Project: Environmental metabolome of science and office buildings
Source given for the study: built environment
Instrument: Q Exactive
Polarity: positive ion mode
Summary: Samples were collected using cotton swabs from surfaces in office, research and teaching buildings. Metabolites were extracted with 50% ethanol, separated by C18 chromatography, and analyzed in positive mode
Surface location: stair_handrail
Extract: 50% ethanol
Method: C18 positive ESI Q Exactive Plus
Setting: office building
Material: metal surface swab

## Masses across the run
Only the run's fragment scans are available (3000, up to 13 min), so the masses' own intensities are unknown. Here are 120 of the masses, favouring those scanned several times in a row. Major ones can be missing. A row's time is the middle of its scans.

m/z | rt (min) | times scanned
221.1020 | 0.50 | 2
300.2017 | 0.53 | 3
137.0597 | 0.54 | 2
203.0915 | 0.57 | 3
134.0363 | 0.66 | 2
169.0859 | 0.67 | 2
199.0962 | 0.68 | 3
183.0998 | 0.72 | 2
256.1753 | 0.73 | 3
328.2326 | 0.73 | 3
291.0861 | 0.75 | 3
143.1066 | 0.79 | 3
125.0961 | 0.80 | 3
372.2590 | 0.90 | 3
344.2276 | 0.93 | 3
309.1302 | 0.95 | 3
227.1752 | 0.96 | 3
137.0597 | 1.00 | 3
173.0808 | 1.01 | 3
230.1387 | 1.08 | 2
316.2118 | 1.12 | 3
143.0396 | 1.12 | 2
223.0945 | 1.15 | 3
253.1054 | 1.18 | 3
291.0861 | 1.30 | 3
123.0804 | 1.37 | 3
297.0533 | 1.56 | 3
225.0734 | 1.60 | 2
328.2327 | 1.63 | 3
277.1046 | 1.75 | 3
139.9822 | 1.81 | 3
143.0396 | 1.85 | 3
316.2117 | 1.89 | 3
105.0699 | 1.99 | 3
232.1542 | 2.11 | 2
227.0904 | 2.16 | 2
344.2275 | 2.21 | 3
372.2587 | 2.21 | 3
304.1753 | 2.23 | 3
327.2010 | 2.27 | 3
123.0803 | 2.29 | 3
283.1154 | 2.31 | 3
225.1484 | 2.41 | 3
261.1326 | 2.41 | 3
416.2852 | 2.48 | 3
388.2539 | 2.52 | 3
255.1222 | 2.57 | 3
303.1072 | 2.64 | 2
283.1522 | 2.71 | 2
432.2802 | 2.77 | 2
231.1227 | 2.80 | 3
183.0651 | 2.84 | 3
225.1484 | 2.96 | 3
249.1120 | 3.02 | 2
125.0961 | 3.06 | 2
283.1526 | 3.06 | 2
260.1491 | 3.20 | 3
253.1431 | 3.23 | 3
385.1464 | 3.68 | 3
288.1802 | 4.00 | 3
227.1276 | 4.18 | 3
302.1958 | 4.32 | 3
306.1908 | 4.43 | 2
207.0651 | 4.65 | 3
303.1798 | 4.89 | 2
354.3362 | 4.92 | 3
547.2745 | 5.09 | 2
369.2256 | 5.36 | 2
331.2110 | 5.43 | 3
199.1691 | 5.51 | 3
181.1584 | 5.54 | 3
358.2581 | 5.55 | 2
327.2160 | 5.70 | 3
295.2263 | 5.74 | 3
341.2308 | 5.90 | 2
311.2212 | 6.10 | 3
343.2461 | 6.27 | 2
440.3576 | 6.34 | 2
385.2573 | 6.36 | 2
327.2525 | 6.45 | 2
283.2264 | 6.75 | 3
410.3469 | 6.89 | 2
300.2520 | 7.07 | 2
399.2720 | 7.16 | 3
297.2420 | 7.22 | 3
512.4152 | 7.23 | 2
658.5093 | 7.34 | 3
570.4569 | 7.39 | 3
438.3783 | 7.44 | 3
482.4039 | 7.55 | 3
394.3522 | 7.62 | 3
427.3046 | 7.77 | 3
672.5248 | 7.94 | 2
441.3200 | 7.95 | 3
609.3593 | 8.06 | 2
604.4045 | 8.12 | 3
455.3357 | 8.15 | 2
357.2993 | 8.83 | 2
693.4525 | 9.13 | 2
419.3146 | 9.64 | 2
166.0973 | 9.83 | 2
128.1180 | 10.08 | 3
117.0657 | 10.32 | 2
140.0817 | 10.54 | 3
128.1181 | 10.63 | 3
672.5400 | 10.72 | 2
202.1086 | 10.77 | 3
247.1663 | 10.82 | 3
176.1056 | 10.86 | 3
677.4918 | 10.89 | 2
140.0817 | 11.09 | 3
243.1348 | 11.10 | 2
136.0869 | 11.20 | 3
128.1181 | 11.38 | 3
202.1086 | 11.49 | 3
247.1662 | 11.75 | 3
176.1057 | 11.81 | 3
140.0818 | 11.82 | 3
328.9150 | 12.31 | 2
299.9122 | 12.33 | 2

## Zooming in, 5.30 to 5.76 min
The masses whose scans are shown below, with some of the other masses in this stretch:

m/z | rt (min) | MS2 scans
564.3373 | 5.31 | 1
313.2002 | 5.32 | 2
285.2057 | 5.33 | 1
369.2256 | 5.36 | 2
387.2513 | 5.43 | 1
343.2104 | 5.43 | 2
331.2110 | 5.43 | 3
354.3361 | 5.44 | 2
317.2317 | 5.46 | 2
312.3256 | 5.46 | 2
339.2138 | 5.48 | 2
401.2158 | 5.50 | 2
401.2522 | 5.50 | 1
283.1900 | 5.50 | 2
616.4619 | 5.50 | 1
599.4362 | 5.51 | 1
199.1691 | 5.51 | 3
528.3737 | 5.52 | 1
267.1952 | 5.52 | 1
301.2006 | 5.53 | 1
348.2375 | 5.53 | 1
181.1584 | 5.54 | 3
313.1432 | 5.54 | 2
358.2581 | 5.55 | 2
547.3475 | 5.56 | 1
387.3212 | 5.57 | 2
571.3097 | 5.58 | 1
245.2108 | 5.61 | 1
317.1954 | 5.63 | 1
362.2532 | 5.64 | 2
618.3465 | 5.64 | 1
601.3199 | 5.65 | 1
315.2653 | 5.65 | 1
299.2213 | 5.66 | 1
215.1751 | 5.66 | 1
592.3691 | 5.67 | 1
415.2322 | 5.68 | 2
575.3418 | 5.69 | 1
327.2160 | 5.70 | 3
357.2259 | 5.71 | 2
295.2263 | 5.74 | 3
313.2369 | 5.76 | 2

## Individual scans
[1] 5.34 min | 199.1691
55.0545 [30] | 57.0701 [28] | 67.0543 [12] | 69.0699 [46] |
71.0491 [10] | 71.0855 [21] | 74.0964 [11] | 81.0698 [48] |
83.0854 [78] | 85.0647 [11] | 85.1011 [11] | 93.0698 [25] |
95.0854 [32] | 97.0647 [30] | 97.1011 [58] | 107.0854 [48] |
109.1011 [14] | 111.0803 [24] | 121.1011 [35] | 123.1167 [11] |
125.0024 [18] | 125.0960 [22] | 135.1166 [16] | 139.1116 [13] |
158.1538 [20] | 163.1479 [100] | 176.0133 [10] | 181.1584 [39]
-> Ion formula C12H23O2+; adduct and structure open. Estimated probability 1.00.
Assigned peaks: 181.1584 = C12H21O+ loss of H2O; 163.1479 = C12H19+ loss of 2 H2O; 139.1116 = C9H15O+ loss of C3H8O; 135.1166 = C10H15+; 125.0960 = C8H13O+ loss of C4H10O; 123.1167 = C9H15+ loss of C3H8O2; 121.1011 = C9H13+; 111.0803 = C7H11O+ loss of C5H12O; 109.1011 = C8H13+ loss of C4H10O2; 107.0854 = C8H11+; 97.1011 = C7H13+; 97.0647 = C6H9O+; 95.0854 = C7H11+; 93.0698 = C7H9+; 85.1011 = C6H13+; 85.0647 = C5H9O+; 83.0854 = C6H11+; 81.0698 = C6H9+; 71.0855 = C5H11+; 71.0491 = C4H7O+; 69.0699 = C5H9+; 67.0543 = C5H7+; 57.0701 = C4H9+; 55.0545 = C4H7+

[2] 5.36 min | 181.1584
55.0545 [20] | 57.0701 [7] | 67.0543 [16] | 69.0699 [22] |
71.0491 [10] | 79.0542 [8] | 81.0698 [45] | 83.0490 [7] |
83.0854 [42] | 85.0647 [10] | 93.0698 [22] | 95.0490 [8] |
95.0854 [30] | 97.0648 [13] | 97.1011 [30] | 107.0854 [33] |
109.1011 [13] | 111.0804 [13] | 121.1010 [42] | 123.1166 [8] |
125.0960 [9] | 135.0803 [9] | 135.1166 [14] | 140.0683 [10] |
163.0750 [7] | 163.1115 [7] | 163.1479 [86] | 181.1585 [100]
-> Ion formula C12H21O+; adduct and structure open. Estimated probability 1.00.
Assigned peaks: 181.1585 = C12H21O+ precursor; 163.1479 = C12H19+ loss of H2O; 135.1166 = C10H15+ loss of C2H6O; 125.0960 = C8H13O+ loss of C4H8; 123.1166 = C9H15+ loss of C3H6O; 121.1010 = C9H13+ loss of C3H8O; 111.0804 = C7H11O+ loss of C5H10; 109.1011 = C8H13+ loss of C4H8O; 107.0854 = C8H11+ loss of C4H10O; 97.1011 = C7H13+ loss of C5H8O; 97.0648 = C6H9O+ loss of C6H12; 95.0854 = C7H11+ loss of C5H10O; 95.0490 = C6H7O+ loss of C6H14; 93.0698 = C7H9+ loss of C5H12O; 85.0647 = C5H9O+ loss of C7H12; 83.0854 = C6H11+ loss of C6H10O; 83.0490 = C5H7O+ loss of C7H14; 81.0698 = C6H9+; 79.0542 = C6H7+; 71.0491 = C4H7O+; 69.0699 = C5H9+; 67.0543 = C5H7+; 57.0701 = C4H9+; 55.0545 = C4H7+

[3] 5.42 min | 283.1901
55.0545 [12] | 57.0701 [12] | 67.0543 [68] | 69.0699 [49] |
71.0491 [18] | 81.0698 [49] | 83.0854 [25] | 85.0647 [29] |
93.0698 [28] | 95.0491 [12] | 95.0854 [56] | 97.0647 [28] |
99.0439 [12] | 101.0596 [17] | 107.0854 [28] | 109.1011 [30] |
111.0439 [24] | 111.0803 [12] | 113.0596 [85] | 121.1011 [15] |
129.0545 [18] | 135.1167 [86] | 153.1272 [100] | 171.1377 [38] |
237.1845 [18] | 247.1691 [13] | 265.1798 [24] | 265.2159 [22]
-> Ion formula C16H27O4+; adduct and structure open. Estimated probability 0.99.
Assigned peaks: 265.1798 = C16H25O3+ loss of H2O; 247.1691 = C16H23O2+ loss of 2 H2O; 237.1845 = C15H25O2+ loss of CH2O2; 171.1377 = C10H19O2+; 153.1272 = C10H17O+; 135.1167 = C10H15+; 129.0545 = C6H9O3+; 121.1011 = C9H13+; 113.0596 = C6H9O2+; 111.0803 = C7H11O+; 111.0439 = C6H7O2+; 109.1011 = C8H13+; 107.0854 = C8H11+; 101.0596 = C5H9O2+; 99.0439 = C5H7O2+; 97.0647 = C6H9O+; 95.0854 = C7H11+; 95.0491 = C6H7O+; 93.0698 = C7H9+; 85.0647 = C5H9O+; 83.0854 = C6H11+; 81.0698 = C6H9+; 71.0491 = C4H7O+; 69.0699 = C5H9+; 67.0543 = C5H7+; 57.0701 = C4H9+; 55.0545 = C4H7+

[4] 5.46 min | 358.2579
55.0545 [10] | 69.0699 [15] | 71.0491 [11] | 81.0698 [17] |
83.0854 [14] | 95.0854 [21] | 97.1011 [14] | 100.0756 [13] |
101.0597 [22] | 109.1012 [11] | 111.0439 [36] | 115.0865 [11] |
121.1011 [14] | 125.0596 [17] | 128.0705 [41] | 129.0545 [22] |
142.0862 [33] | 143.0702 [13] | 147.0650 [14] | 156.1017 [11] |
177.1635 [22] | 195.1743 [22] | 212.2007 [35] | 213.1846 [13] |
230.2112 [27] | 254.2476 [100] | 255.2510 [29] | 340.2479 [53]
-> Best ion formula, uncertain: C19H36NO5+. Estimated probability 0.89.
Assigned peaks: 340.2479 = C19H34NO4+ loss of H2O; 254.2476 = C16H32NO+; 230.2112 = C13H28NO2+; 213.1846 = C13H25O2+; 212.2007 = C13H26NO+; 195.1743 = C13H23O+; 177.1635 = C13H21+; 156.1017 = C8H14NO2+; 147.0650 = C6H11O4+; 143.0702 = C7H11O3+; 142.0862 = C7H12NO2+; 129.0545 = C6H9O3+; 128.0705 = C6H10NO2+; 125.0596 = C7H9O2+; 121.1011 = C9H13+; 111.0439 = C6H7O2+; 109.1012 = C8H13+; 101.0597 = C5H9O2+; 100.0756 = C5H10NO+; 97.1011 = C7H13+; 95.0854 = C7H11+; 83.0854 = C6H11+; 81.0698 = C6H9+; 71.0491 = C4H7O+; 69.0699 = C5H9+; 55.0545 = C4H7+

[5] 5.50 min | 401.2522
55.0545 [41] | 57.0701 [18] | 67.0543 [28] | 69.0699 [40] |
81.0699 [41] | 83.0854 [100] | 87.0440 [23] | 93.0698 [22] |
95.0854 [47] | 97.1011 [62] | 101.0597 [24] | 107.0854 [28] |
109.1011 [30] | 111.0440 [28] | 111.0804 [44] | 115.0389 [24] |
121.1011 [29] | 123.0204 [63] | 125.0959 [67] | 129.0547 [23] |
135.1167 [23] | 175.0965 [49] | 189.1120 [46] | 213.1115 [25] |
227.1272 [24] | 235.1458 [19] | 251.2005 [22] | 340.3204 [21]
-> Best ion formula, uncertain: C21H37O7+. Estimated probability 0.65.
Assigned peaks: 251.2005 = C16H27O2+; 227.1272 = C12H19O4+; 213.1115 = C11H17O4+; 189.1120 = C9H17O4+; 175.0965 = C8H15O4+; 135.1167 = C10H15+; 129.0547 = C6H9O3+; 125.0959 = C8H13O+; 121.1011 = C9H13+; 115.0389 = C5H7O3+; 111.0804 = C7H11O+; 111.0440 = C6H7O2+; 109.1011 = C8H13+; 107.0854 = C8H11+; 101.0597 = C5H9O2+; 97.1011 = C7H13+; 95.0854 = C7H11+; 93.0698 = C7H9+; 87.0440 = C4H7O2+; 83.0854 = C6H11+; 81.0699 = C6H9+; 69.0699 = C5H9+; 67.0543 = C5H7+; 57.0701 = C4H9+; 55.0545 = C4H7+

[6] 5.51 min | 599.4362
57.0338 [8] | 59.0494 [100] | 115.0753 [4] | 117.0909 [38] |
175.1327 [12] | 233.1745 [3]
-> Neutral formula C30H62O11 ([M+H]+); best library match PPG (10), SMILES CC(O)COC(C)COC(C)COC(C)COC(C)COC(C)COC(C)COC(C)COC(C)COC(C)CO. Belongs to Organic oxygen compounds > Organooxygen compounds.
Assigned peaks: 233.1745 = C12H25O4+; 175.1327 = C9H19O3+; 117.0909 = C6H13O2+; 115.0753 = C6H11O2+; 59.0494 = C3H7O+; 57.0338 = C3H5O+

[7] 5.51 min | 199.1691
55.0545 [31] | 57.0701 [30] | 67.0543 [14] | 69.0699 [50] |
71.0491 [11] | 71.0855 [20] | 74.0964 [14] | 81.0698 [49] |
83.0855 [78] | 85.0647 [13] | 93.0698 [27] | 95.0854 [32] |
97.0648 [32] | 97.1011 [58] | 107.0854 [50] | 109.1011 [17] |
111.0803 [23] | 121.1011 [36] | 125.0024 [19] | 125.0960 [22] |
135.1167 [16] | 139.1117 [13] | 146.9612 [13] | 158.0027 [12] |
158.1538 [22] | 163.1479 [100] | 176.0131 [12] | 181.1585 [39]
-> Ion formula C12H23O2+; adduct and structure open. Estimated probability 1.00.
Assigned peaks: 181.1585 = C12H21O+ loss of H2O; 163.1479 = C12H19+ loss of 2 H2O; 139.1117 = C9H15O+ loss of C3H8O; 135.1167 = C10H15+; 125.0960 = C8H13O+ loss of C4H10O; 121.1011 = C9H13+; 111.0803 = C7H11O+ loss of C5H12O; 109.1011 = C8H13+ loss of C4H10O2; 107.0854 = C8H11+; 97.1011 = C7H13+; 97.0648 = C6H9O+; 95.0854 = C7H11+; 93.0698 = C7H9+; 85.0647 = C5H9O+; 83.0855 = C6H11+; 81.0698 = C6H9+; 71.0855 = C5H11+; 71.0491 = C4H7O+; 69.0699 = C5H9+; 67.0543 = C5H7+; 57.0701 = C4H9+; 55.0545 = C4H7+
Structure candidates, most likely first: 0.09 5-Dodecanolide, CCCCCCCC1CCCC(=O)O1 as [M+H]+; 0.06 3-hydroxylauric acid, CCCCCCCCCC(O)CC(=O)O as [M+H-H2O]+; 0.04 12-Hydroxy lauric acid, O=C(O)CCCCCCCCCCCO as [M+H-H2O]+; 0.81 not listed

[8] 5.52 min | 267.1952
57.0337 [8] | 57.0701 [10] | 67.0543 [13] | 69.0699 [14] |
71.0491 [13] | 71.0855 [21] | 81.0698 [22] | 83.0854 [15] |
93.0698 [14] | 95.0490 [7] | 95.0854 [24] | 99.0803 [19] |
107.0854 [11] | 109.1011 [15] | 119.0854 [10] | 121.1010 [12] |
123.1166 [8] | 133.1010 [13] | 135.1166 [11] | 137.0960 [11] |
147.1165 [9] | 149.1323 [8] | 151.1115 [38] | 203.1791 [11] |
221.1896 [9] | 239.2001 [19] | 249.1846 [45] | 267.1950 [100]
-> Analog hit: FA 18:3;O | [M+H]+ | delta -28.0313 | -C2H4. Formula C16H26O3, [M+H]+. The scaffold is a hypothesis.
Assigned peaks: 267.1950 = C16H27O3+ precursor; 249.1846 = C16H25O2+ loss of H2O; 151.1115 = C10H15O+; 149.1323 = C11H17+; 147.1165 = C11H15+; 137.0960 = C9H13O+; 135.1166 = C10H15+; 133.1010 = C10H13+; 123.1166 = C9H15+; 121.1010 = C9H13+; 119.0854 = C9H11+; 109.1011 = C8H13+; 107.0854 = C8H11+; 99.0803 = C6H11O+; 95.0854 = C7H11+; 95.0490 = C6H7O+; 93.0698 = C7H9+; 83.0854 = C6H11+; 81.0698 = C6H9+; 71.0855 = C5H11+; 71.0491 = C4H7O+; 69.0699 = C5H9+; 67.0543 = C5H7+; 57.0701 = C4H9+; 57.0337 = C3H5O+

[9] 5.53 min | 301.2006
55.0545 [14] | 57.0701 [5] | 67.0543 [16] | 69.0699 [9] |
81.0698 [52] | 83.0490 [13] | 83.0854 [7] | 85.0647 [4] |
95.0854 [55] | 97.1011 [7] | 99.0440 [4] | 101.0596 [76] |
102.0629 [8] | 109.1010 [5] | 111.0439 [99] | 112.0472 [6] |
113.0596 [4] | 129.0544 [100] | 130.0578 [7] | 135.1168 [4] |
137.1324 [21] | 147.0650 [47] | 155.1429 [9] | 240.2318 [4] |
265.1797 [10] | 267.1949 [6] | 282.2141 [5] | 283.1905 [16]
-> Ion formula C16H29O5+; adduct and structure open. Estimated probability 0.98.
Assigned peaks: 283.1905 = C16H27O4+ loss of H2O; 265.1797 = C16H25O3+ loss of 2 H2O; 155.1429 = C10H19O+; 147.0650 = C6H11O4+; 137.1324 = C10H17+; 135.1168 = C10H15+; 129.0544 = C6H9O3+; 113.0596 = C6H9O2+; 111.0439 = C6H7O2+; 109.1010 = C8H13+; 101.0596 = C5H9O2+; 97.1011 = C7H13+; 95.0854 = C7H11+; 85.0647 = C5H9O+; 83.0854 = C6H11+; 83.0490 = C5H7O+; 81.0698 = C6H9+; 69.0699 = C5H9+; 67.0543 = C5H7+; 57.0701 = C4H9+; 55.0545 = C4H7+

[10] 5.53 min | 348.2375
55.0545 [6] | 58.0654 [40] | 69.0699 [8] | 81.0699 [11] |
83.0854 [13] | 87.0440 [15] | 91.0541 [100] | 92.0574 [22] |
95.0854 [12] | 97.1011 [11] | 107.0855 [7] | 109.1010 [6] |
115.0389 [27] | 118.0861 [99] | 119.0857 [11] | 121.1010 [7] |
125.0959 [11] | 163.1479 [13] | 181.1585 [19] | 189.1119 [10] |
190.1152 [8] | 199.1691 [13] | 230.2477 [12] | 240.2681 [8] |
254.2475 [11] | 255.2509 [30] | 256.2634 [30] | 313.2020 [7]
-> Ion formula C17H34NO6+; adduct and structure open. Estimated probability 0.91.
Assigned peaks: 230.2477 = C14H32NO+; 199.1691 = C12H23O2+; 189.1119 = C9H17O4+; 181.1585 = C12H21O+; 163.1479 = C12H19+; 125.0959 = C8H13O+; 121.1010 = C9H13+; 119.0857 = C9H11+; 118.0861 = C5H12NO2+; 115.0389 = C5H7O3+; 109.1010 = C8H13+; 107.0855 = C8H11+; 97.1011 = C7H13+; 95.0854 = C7H11+; 91.0541 = C7H7+; 87.0440 = C4H7O2+; 83.0854 = C6H11+; 81.0699 = C6H9+; 69.0699 = C5H9+; 58.0654 = C3H8N+; 55.0545 = C4H7+

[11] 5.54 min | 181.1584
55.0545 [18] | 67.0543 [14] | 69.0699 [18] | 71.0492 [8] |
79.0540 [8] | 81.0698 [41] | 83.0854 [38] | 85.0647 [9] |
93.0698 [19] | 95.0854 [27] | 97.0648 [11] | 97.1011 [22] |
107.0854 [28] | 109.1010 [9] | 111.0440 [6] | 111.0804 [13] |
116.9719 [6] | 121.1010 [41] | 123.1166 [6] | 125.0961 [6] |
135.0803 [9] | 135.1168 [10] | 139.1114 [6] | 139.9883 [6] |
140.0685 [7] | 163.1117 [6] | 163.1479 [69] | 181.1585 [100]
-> Ion formula C12H21O+; adduct and structure open. Estimated probability 1.00.
Assigned peaks: 181.1585 = C12H21O+ precursor; 163.1479 = C12H19+ loss of H2O; 139.1114 = C9H15O+ loss of C3H6; 135.1168 = C10H15+ loss of C2H6O; 125.0961 = C8H13O+ loss of C4H8; 123.1166 = C9H15+ loss of C3H6O; 121.1010 = C9H13+ loss of C3H8O; 111.0804 = C7H11O+ loss of C5H10; 109.1010 = C8H13+ loss of C4H8O; 107.0854 = C8H11+ loss of C4H10O; 97.1011 = C7H13+ loss of C5H8O; 97.0648 = C6H9O+ loss of C6H12; 95.0854 = C7H11+ loss of C5H10O; 93.0698 = C7H9+ loss of C5H12O; 85.0647 = C5H9O+ loss of C7H12; 83.0854 = C6H11+ loss of C6H10O; 81.0698 = C6H9+; 79.0540 = C6H7+; 71.0492 = C4H7O+; 69.0699 = C5H9+; 67.0543 = C5H7+; 55.0545 = C4H7+

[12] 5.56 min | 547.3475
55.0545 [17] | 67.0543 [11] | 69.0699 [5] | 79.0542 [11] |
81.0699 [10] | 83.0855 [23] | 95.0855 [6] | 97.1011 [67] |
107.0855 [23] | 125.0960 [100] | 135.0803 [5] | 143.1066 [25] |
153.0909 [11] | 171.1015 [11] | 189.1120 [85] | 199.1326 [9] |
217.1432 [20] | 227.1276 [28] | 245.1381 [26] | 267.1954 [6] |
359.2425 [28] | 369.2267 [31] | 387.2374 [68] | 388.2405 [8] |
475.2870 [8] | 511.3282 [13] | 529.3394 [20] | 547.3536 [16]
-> C28H51O10+; most likely C28H50O10 as [M+H]+. No structure assigned. Estimated probability 0.84.
Assigned peaks: 547.3536 = C28H51O10+ precursor; 387.2374 = C20H35O7+; 369.2267 = C20H33O6+; 359.2425 = C19H35O6+; 267.1954 = C16H27O3+; 245.1381 = C12H21O5+; 227.1276 = C12H19O4+; 217.1432 = C11H21O4+; 199.1326 = C11H19O3+; 189.1120 = C9H17O4+; 171.1015 = C9H15O3+; 153.0909 = C9H13O2+; 143.1066 = C8H15O2+; 135.0803 = C9H11O+; 125.0960 = C8H13O+; 107.0855 = C8H11+; 97.1011 = C7H13+; 95.0855 = C7H11+; 83.0855 = C6H11+; 81.0699 = C6H9+; 79.0542 = C6H7+; 69.0699 = C5H9+; 67.0543 = C5H7+; 55.0545 = C4H7+

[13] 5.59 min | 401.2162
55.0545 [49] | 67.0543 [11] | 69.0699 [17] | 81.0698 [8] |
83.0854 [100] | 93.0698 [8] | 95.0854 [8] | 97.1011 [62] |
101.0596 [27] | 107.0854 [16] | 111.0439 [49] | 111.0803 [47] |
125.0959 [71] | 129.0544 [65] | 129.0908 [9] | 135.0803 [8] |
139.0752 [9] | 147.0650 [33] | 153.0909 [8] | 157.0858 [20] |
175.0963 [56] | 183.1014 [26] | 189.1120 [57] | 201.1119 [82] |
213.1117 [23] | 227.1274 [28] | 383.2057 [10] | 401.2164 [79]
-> Ion formula C20H33O8+; adduct and structure open. Estimated probability 0.91.
Assigned peaks: 401.2164 = C20H33O8+ precursor; 383.2057 = C20H31O7+ loss of H2O; 227.1274 = C12H19O4+; 213.1117 = C11H17O4+; 201.1119 = C10H17O4+; 189.1120 = C9H17O4+; 183.1014 = C10H15O3+; 175.0963 = C8H15O4+; 157.0858 = C8H13O3+; 153.0909 = C9H13O2+; 147.0650 = C6H11O4+; 139.0752 = C8H11O2+; 135.0803 = C9H11O+; 129.0908 = C7H13O2+; 129.0544 = C6H9O3+; 125.0959 = C8H13O+; 111.0803 = C7H11O+; 111.0439 = C6H7O2+; 107.0854 = C8H11+; 101.0596 = C5H9O2+; 97.1011 = C7H13+; 95.0854 = C7H11+; 93.0698 = C7H9+; 83.0854 = C6H11+; 81.0698 = C6H9+; 69.0699 = C5H9+; 67.0543 = C5H7+; 55.0545 = C4H7+

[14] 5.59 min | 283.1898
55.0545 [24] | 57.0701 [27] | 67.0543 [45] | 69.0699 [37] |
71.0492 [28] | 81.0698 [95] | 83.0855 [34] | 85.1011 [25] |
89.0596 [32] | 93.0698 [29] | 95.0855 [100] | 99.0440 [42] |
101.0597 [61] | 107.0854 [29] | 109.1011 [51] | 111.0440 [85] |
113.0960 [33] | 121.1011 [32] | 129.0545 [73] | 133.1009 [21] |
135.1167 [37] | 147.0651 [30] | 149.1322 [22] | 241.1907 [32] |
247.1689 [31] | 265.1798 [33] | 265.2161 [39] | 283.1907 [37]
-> Ion formula C16H27O4+; adduct and structure open. Estimated probability 0.99.
Assigned peaks: 283.1907 = C16H27O4+ precursor; 265.1798 = C16H25O3+ loss of H2O; 247.1689 = C16H23O2+ loss of 2 H2O; 149.1322 = C11H17+; 147.0651 = C6H11O4+; 135.1167 = C10H15+; 133.1009 = C10H13+; 129.0545 = C6H9O3+; 121.1011 = C9H13+; 113.0960 = C7H13O+; 111.0440 = C6H7O2+; 109.1011 = C8H13+; 107.0854 = C8H11+; 101.0597 = C5H9O2+; 99.0440 = C5H7O2+; 95.0855 = C7H11+; 93.0698 = C7H9+; 85.1011 = C6H13+; 83.0855 = C6H11+; 81.0698 = C6H9+; 71.0492 = C4H7O+; 69.0699 = C5H9+; 67.0543 = C5H7+; 57.0701 = C4H9+; 55.0545 = C4H7+

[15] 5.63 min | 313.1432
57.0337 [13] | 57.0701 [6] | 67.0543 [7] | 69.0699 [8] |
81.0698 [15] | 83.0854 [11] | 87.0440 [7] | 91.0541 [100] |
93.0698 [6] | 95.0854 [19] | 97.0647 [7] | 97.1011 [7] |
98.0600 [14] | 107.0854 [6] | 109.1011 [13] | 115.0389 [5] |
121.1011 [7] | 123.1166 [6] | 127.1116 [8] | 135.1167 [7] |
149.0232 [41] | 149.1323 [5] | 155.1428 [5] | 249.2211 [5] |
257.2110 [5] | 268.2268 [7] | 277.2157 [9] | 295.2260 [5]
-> [M+H]+ of C19H20O4; probably Benzyl butyl phthalate, CCCCOC(=O)c1ccccc1C(=O)OCc1ccccc1 or a near isomer. Estimated probability 0.81. Likely class: Benzene and substituted derivatives.
Assigned peaks: 149.1323 = C11H17+; 149.0232 = C8H5O3+; 135.1167 = C10H15+; 127.1116 = C8H15O+; 123.1166 = C9H15+; 121.1011 = C9H13+; 115.0389 = C5H7O3+; 109.1011 = C8H13+; 107.0854 = C8H11+; 97.1011 = C7H13+; 97.0647 = C6H9O+; 95.0854 = C7H11+; 93.0698 = C7H9+; 91.0541 = C7H7+; 87.0440 = C4H7O2+; 83.0854 = C6H11+; 81.0698 = C6H9+; 69.0699 = C5H9+; 67.0543 = C5H7+; 57.0701 = C4H9+; 57.0337 = C3H5O+
Structure candidates for C19H20O4 [M+H]+, most likely first: 0.17 Benzyl butyl phthalate, CCCCOC(=O)c1ccccc1C(=O)OCc1ccccc1; 0.83 not listed

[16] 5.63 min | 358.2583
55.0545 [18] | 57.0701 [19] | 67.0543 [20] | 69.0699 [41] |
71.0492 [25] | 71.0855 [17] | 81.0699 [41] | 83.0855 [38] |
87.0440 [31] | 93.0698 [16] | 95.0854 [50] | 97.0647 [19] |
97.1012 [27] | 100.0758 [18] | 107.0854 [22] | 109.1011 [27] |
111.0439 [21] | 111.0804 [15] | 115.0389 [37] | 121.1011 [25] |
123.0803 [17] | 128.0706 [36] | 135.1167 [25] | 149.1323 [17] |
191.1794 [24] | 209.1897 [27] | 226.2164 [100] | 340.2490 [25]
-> C19H36NO5+; most likely C19H35NO5 as [M+H]+. No structure assigned. Estimated probability 0.82.
Assigned peaks: 340.2490 = C19H34NO4+ loss of H2O; 226.2164 = C14H28NO+; 209.1897 = C14H25O+; 191.1794 = C14H23+; 149.1323 = C11H17+; 135.1167 = C10H15+; 128.0706 = C6H10NO2+; 123.0803 = C8H11O+; 121.1011 = C9H13+; 115.0389 = C5H7O3+; 111.0804 = C7H11O+; 111.0439 = C6H7O2+; 109.1011 = C8H13+; 107.0854 = C8H11+; 100.0758 = C5H10NO+; 97.1012 = C7H13+; 97.0647 = C6H9O+; 95.0854 = C7H11+; 93.0698 = C7H9+; 87.0440 = C4H7O2+; 83.0855 = C6H11+; 81.0699 = C6H9+; 71.0855 = C5H11+; 71.0492 = C4H7O+; 69.0699 = C5H9+; 67.0543 = C5H7+; 57.0701 = C4H9+; 55.0545 = C4H7+

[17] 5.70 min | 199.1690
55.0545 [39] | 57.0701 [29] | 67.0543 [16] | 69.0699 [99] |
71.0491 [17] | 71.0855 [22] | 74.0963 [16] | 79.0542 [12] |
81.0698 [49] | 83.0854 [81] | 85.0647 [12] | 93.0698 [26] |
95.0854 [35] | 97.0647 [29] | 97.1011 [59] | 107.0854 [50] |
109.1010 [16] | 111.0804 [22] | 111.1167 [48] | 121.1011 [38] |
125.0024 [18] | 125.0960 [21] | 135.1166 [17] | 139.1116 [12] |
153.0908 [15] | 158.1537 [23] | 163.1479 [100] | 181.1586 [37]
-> Ion formula C12H23O2+; adduct and structure open. Possibly formed in the source. Estimated probability 1.00.
Assigned peaks: 181.1586 = C12H21O+ loss of H2O; 163.1479 = C12H19+ loss of 2 H2O; 139.1116 = C9H15O+ loss of C3H8O; 135.1166 = C10H15+; 125.0960 = C8H13O+ loss of C4H10O; 121.1011 = C9H13+; 111.1167 = C8H15+ loss of C4H8O2; 111.0804 = C7H11O+ loss of C5H12O; 109.1010 = C8H13+ loss of C4H10O2; 107.0854 = C8H11+; 97.1011 = C7H13+; 97.0647 = C6H9O+; 95.0854 = C7H11+; 93.0698 = C7H9+; 85.0647 = C5H9O+; 83.0854 = C6H11+; 81.0698 = C6H9+; 79.0542 = C6H7+; 71.0855 = C5H11+; 71.0491 = C4H7O+; 69.0699 = C5H9+; 67.0543 = C5H7+; 57.0701 = C4H9+; 55.0545 = C4H7+

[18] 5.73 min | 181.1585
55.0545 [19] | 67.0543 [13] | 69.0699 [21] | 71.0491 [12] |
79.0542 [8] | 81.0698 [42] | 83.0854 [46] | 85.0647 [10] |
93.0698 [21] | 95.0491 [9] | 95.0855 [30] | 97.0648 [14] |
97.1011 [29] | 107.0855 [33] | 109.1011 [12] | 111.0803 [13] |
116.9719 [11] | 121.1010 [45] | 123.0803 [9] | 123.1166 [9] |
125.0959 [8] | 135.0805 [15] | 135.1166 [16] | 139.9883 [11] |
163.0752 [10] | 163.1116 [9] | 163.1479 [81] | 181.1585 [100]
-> Ion formula C12H21O+; adduct and structure open. Possibly formed in the source. Estimated probability 1.00.
Assigned peaks: 181.1585 = C12H21O+ precursor; 163.1479 = C12H19+ loss of H2O; 135.1166 = C10H15+ loss of C2H6O; 125.0959 = C8H13O+ loss of C4H8; 123.1166 = C9H15+ loss of C3H6O; 123.0803 = C8H11O+ loss of C4H10; 121.1010 = C9H13+ loss of C3H8O; 111.0803 = C7H11O+ loss of C5H10; 109.1011 = C8H13+ loss of C4H8O; 107.0855 = C8H11+ loss of C4H10O; 97.1011 = C7H13+ loss of C5H8O; 97.0648 = C6H9O+ loss of C6H12; 95.0855 = C7H11+ loss of C5H10O; 95.0491 = C6H7O+ loss of C6H14; 93.0698 = C7H9+ loss of C5H12O; 85.0647 = C5H9O+ loss of C7H12; 83.0854 = C6H11+ loss of C6H10O; 81.0698 = C6H9+; 79.0542 = C6H7+; 71.0491 = C4H7O+; 69.0699 = C5H9+; 67.0543 = C5H7+; 55.0545 = C4H7+

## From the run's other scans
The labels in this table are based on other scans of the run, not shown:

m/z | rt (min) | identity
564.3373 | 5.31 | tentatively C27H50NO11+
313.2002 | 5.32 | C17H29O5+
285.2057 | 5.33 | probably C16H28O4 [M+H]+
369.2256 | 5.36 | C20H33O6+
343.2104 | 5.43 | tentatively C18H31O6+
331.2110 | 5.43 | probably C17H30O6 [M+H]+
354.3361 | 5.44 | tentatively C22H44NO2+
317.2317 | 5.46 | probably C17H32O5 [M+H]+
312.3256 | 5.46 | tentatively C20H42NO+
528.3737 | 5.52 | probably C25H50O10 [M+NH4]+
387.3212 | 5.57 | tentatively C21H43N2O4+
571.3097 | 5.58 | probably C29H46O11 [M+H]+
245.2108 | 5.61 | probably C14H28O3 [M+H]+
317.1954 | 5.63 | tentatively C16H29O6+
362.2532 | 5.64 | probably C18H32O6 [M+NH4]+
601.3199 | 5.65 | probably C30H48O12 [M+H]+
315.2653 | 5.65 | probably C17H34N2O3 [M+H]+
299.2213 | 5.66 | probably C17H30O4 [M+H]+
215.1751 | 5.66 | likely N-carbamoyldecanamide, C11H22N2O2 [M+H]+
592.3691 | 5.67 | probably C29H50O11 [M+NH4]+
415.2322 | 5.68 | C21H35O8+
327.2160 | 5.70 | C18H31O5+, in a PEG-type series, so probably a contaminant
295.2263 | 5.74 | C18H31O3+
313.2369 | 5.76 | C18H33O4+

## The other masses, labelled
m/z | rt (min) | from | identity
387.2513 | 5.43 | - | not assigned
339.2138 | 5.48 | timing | probably [M+Na]+ of the molecule that gives 317.2317 (C17H32O5)
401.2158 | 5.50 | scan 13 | C20H33O8+
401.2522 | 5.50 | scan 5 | tentatively C21H37O7+
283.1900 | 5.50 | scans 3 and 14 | C16H27O4+, in a PEG-type series, so probably a contaminant
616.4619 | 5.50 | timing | probably [M+NH4]+ of the molecule that gives 599.4362 (putatively PPG (10)), usually a lab contaminant
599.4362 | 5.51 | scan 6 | putatively PPG (10), C30H62O11 [M+H]+, usually a lab contaminant
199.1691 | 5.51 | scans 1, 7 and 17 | C12H23O2+
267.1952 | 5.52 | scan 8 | probably C16H26O3 [M+H]+
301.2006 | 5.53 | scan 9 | C16H29O5+
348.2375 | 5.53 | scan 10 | C17H34NO6+
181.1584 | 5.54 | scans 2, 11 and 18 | C12H21O+
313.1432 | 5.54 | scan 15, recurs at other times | likely Benzyl butyl phthalate or an isomer, C19H20O4 [M+H]+, usually a lab contaminant (perhaps background, or a peak's tail)
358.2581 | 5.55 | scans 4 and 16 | probably C19H35NO5 [M+H]+
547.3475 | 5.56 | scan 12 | probably C28H50O10 [M+H]+
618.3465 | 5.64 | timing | probably [M+NH4]+ of the molecule that gives 601.3199 (C30H48O12)
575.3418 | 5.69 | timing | probably [M+H]+ of the molecule that gives 592.3691 (C29H50O11)
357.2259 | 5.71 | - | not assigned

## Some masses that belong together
- At 5.46 min, 2 masses probably come from one molecule, C17H32O5: 317.2317 [M+H]+ and 339.2138 [M+Na]+.
- At 5.51 min, 2 masses probably come from one molecule, putatively PPG (10) (C30H62O11), usually a lab contaminant: 599.4362 [M+H]+ and 616.4619 [M+NH4]+.
- At 5.65 min, 2 masses probably come from one molecule, C30H48O12: 601.3199 [M+H]+ and 618.3465 [M+NH4]+.
- At 5.67 min, 2 masses probably come from one molecule, C29H50O11: 592.3691 [M+NH4]+ and 575.3418 [M+H]+.